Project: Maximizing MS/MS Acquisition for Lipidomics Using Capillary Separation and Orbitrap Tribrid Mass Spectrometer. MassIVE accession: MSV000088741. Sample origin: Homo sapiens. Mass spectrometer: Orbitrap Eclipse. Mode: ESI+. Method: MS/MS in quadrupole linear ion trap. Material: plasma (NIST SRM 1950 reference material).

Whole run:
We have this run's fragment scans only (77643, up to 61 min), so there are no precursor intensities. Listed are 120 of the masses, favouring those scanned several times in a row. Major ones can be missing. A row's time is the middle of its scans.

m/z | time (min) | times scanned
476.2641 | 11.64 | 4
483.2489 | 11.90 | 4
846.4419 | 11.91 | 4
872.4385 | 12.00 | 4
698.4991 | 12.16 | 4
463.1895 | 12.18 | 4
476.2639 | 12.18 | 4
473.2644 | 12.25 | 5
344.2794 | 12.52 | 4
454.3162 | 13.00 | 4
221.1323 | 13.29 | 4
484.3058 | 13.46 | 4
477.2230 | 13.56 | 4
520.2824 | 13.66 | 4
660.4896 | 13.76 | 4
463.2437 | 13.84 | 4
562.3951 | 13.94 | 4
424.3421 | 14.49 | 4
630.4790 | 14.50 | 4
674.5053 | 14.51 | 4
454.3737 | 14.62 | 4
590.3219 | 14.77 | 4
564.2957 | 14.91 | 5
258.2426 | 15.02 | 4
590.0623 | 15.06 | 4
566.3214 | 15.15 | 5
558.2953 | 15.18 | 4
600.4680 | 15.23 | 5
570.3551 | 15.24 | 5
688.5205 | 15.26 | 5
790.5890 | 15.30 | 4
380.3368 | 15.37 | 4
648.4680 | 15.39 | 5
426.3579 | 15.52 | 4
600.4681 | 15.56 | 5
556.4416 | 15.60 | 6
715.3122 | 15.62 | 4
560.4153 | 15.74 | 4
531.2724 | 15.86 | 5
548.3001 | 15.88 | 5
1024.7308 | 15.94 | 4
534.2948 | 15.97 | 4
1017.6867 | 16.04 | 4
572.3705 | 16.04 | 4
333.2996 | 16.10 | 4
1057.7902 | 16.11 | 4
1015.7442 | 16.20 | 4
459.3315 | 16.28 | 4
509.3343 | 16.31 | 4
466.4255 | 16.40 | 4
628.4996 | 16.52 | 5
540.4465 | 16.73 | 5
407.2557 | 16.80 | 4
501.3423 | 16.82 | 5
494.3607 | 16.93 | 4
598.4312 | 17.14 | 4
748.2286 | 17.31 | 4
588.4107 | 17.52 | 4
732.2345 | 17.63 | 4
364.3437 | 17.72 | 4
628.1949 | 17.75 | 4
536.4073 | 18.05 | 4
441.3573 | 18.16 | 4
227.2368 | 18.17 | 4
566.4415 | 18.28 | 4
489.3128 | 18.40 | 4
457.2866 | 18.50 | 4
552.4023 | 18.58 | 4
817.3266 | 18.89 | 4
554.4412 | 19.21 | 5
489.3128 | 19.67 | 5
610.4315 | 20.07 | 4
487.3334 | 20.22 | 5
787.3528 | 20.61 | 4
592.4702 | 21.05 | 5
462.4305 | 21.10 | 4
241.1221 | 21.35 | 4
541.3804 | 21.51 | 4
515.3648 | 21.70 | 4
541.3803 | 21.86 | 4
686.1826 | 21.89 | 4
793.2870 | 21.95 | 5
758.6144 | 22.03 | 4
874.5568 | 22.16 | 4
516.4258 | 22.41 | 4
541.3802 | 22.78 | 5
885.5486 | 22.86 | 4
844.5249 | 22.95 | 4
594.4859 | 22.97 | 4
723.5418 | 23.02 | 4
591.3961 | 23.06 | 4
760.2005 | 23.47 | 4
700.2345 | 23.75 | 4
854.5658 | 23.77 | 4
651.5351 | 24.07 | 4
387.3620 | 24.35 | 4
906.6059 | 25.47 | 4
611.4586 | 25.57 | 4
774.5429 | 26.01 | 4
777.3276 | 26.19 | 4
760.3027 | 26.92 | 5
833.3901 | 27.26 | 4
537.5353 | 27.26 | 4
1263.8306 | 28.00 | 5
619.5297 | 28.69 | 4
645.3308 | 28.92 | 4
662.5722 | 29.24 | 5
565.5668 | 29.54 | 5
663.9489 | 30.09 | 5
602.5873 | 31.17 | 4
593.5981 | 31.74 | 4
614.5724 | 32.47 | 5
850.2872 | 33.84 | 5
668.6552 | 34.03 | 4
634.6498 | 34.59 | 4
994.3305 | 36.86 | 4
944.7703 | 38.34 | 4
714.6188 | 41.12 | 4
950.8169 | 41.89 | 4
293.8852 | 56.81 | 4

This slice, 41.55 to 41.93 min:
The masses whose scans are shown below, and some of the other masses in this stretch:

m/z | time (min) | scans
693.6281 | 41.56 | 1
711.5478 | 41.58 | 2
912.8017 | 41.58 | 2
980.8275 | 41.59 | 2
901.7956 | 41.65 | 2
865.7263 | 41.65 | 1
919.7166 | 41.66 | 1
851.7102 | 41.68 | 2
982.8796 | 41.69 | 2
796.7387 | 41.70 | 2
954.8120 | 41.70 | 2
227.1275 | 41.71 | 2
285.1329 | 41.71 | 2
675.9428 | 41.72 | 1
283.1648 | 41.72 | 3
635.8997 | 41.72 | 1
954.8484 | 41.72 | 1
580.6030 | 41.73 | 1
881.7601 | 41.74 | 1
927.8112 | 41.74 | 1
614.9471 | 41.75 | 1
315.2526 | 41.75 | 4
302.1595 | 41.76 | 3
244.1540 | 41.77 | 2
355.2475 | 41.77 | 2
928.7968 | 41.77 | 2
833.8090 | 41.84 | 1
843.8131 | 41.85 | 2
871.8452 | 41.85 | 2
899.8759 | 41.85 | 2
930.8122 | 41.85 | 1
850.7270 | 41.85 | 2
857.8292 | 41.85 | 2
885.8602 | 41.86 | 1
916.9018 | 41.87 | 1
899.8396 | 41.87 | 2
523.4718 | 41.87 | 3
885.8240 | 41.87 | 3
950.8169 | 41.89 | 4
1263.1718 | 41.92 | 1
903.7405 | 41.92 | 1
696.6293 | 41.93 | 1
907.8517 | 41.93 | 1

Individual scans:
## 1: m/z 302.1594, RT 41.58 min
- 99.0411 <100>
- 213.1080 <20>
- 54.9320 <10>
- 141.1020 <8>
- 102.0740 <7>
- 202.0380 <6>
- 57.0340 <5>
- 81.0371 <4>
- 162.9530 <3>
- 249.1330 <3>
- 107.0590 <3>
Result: The ion is C14H24NO6+. This scan alone may not settle the call. Some main peaks are unassigned, so the spectrum may be mixed.

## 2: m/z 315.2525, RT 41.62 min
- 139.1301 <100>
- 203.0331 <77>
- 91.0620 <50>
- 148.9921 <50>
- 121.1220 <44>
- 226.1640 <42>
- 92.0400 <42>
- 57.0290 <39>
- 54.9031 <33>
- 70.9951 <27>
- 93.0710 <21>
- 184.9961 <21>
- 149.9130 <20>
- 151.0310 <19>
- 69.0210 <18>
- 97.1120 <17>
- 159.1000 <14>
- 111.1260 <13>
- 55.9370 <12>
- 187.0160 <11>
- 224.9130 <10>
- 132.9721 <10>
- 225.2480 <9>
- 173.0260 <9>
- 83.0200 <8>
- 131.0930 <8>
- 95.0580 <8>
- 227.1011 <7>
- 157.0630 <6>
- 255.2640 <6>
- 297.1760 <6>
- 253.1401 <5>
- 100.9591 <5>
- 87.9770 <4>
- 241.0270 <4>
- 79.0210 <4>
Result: Ion formula probably C18H35O4+. This scan alone may not settle the call. Some main peaks are unassigned, so the spectrum may be mixed.

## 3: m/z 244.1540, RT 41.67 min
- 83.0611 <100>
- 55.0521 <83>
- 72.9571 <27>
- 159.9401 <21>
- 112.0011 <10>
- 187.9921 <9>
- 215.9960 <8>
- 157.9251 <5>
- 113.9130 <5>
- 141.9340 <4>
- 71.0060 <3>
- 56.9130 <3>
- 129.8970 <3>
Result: Ion formula probably C12H22NO4+. Some main peaks are unassigned, so the spectrum may be mixed.

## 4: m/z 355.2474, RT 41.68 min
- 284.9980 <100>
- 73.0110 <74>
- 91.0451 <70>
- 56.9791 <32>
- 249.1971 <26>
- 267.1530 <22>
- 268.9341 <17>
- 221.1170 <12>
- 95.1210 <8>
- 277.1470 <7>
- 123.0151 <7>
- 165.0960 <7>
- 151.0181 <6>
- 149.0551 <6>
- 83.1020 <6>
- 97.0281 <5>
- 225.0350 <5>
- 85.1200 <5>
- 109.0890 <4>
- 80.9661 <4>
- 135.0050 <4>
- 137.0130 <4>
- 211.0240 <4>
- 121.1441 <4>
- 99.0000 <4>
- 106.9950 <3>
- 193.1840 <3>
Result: Likely siloxane background ion. This scan alone may not settle the call. Estimated probability 0.93.

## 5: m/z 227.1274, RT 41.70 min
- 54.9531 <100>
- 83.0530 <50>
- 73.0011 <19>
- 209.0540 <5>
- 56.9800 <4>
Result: The ion is C12H19O4+. This scan alone may not settle the call. Some main peaks are unassigned, so the spectrum may be mixed.

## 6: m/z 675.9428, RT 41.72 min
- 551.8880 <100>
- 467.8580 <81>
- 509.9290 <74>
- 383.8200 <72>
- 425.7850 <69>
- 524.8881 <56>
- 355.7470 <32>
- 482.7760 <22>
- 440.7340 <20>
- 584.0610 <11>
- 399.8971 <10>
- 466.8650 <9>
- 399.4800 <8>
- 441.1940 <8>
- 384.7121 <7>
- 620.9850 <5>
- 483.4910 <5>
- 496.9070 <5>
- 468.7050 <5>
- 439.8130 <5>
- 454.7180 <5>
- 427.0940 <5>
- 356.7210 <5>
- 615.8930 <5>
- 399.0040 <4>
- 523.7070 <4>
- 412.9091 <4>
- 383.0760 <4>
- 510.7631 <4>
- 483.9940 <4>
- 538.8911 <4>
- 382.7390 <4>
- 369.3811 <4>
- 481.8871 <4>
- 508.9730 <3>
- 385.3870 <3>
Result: Likely inorganic or metal-containing ion. Estimated probability 0.65.

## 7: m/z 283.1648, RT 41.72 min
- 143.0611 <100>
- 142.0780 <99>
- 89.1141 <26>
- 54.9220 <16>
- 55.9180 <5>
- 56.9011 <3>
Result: Ion formula probably C14H23N2O4+. This scan alone may not settle the call.

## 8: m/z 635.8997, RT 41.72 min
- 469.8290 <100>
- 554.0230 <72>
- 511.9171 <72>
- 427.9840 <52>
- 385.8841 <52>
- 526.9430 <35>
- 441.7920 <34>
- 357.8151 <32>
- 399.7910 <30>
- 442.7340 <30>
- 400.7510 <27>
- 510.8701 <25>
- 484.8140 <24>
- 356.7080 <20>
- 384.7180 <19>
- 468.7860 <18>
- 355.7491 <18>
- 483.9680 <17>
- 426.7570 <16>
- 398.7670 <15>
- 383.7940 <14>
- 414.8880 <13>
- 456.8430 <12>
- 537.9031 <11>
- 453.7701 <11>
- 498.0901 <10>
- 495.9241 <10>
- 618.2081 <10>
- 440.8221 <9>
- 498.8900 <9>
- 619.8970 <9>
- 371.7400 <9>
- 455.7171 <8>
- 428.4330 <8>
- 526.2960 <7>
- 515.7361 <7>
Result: Likely inorganic or metal-containing ion. Estimated probability 0.65.

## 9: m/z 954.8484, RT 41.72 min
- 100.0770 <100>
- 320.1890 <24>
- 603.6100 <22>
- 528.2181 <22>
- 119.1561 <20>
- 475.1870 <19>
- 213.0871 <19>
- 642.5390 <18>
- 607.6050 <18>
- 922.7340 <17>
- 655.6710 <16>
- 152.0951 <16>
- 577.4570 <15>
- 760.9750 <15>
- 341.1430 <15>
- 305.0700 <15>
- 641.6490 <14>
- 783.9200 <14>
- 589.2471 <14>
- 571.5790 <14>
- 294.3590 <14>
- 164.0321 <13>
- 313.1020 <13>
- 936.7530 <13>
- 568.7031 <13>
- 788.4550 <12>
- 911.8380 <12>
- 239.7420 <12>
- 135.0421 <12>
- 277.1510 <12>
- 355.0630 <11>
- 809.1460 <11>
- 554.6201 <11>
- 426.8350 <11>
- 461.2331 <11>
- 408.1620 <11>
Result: Ion formula probably C61H112NO6+.

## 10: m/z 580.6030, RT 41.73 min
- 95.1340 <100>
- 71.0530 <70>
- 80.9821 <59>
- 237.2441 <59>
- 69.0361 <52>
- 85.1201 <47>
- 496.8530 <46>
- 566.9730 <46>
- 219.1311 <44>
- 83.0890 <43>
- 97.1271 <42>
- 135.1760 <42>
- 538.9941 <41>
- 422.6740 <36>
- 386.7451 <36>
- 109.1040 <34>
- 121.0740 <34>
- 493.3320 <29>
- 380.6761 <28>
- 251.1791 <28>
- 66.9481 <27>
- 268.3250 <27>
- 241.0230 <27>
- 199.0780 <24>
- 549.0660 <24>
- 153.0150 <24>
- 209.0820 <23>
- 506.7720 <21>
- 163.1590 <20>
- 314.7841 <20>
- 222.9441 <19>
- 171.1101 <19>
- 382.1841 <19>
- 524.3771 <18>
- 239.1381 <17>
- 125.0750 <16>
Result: Ion formula probably C38H78NO2+. Some main peaks are unassigned, so the spectrum may be mixed.

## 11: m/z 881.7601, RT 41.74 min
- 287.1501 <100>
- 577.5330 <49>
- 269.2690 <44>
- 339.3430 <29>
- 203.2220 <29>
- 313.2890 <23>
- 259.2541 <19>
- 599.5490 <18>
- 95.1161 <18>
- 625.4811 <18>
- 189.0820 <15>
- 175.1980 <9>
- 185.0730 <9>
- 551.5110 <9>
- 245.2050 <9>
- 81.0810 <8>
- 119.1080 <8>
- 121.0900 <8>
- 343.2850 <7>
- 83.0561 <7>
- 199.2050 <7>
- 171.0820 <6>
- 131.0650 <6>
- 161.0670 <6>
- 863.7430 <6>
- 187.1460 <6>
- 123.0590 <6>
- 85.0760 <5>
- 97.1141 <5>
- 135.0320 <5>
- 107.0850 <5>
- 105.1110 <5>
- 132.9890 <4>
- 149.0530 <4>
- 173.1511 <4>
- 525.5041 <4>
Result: Ion formula probably C57H101O6+.

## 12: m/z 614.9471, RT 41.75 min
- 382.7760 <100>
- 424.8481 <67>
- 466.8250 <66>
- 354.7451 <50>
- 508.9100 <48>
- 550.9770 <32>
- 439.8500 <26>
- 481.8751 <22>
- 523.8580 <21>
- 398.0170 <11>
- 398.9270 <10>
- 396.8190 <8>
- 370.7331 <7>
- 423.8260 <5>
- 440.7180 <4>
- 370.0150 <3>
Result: Likely inorganic or metal-containing ion. Estimated probability 0.65.

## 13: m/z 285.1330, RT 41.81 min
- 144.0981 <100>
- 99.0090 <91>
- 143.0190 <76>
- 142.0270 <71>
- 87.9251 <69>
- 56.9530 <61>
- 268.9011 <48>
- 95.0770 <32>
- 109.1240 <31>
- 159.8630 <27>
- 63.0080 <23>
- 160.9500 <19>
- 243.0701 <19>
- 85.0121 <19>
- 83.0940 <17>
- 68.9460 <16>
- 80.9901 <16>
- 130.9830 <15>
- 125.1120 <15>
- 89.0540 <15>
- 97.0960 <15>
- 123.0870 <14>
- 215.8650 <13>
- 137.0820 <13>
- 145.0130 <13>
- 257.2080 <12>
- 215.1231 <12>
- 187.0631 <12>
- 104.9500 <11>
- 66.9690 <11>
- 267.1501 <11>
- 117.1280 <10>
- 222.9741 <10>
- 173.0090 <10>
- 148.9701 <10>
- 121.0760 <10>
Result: No confident formula. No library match.

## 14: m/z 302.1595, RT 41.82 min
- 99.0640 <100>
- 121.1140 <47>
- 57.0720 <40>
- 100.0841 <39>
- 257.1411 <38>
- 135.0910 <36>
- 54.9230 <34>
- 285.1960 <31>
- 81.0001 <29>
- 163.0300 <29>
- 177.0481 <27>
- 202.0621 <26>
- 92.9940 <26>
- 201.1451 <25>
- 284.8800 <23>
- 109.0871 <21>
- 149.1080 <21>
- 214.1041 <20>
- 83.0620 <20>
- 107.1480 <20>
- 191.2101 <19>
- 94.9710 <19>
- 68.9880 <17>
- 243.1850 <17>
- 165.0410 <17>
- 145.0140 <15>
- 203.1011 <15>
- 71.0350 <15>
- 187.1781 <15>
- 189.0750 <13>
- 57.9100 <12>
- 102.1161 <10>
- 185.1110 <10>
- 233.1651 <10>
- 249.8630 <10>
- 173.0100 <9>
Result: The ion is C14H24NO6+. This scan alone may not settle the call. Some main peaks are unassigned, so the spectrum may be mixed.

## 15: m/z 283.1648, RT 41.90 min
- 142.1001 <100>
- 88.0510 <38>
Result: Ion formula probably C14H23N2O4+. This scan alone may not settle the call.

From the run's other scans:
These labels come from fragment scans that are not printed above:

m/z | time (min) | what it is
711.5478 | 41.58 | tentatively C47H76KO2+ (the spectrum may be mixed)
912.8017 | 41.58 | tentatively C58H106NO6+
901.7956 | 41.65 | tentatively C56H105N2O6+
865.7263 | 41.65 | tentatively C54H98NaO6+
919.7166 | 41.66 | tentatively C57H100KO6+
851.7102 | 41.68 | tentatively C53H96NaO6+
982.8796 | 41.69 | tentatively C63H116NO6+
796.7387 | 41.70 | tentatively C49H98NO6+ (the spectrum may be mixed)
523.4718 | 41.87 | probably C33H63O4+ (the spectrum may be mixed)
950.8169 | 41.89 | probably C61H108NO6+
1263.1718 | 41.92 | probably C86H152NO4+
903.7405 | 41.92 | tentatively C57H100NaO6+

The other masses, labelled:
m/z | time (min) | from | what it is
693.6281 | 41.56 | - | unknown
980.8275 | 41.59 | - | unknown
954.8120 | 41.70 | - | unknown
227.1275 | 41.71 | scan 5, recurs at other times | probably C12H19O4+ (the spectrum may be mixed) (perhaps background, or a peak's tail)
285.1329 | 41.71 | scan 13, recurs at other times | unknown (perhaps background, or a peak's tail)
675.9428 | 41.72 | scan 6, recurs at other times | probably an inorganic or metal-containing ion (perhaps background, or a peak's tail)
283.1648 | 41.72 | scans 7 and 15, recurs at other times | tentatively C14H23N2O4+ (perhaps background, or a peak's tail)
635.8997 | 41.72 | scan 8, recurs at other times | probably an inorganic or metal-containing ion (perhaps background, or a peak's tail)
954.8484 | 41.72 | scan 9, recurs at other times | tentatively C61H112NO6+ (perhaps background, or a peak's tail)
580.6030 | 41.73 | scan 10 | tentatively C38H78NO2+ (the spectrum may be mixed)
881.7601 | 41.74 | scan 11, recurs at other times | tentatively C57H101O6+ (perhaps background, or a peak's tail)
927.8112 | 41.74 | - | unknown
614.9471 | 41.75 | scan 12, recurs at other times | probably an inorganic or metal-containing ion (perhaps background, or a peak's tail)
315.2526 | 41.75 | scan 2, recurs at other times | tentatively C18H35O4+ (the spectrum may be mixed) (perhaps background, or a peak's tail)
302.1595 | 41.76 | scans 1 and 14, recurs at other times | probably C14H24NO6+ (the spectrum may be mixed) (perhaps background, or a peak's tail)
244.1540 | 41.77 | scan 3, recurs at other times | tentatively C12H22NO4+ (the spectrum may be mixed) (perhaps background, or a peak's tail)
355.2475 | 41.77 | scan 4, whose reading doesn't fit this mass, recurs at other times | unknown (perhaps background, or a peak's tail)
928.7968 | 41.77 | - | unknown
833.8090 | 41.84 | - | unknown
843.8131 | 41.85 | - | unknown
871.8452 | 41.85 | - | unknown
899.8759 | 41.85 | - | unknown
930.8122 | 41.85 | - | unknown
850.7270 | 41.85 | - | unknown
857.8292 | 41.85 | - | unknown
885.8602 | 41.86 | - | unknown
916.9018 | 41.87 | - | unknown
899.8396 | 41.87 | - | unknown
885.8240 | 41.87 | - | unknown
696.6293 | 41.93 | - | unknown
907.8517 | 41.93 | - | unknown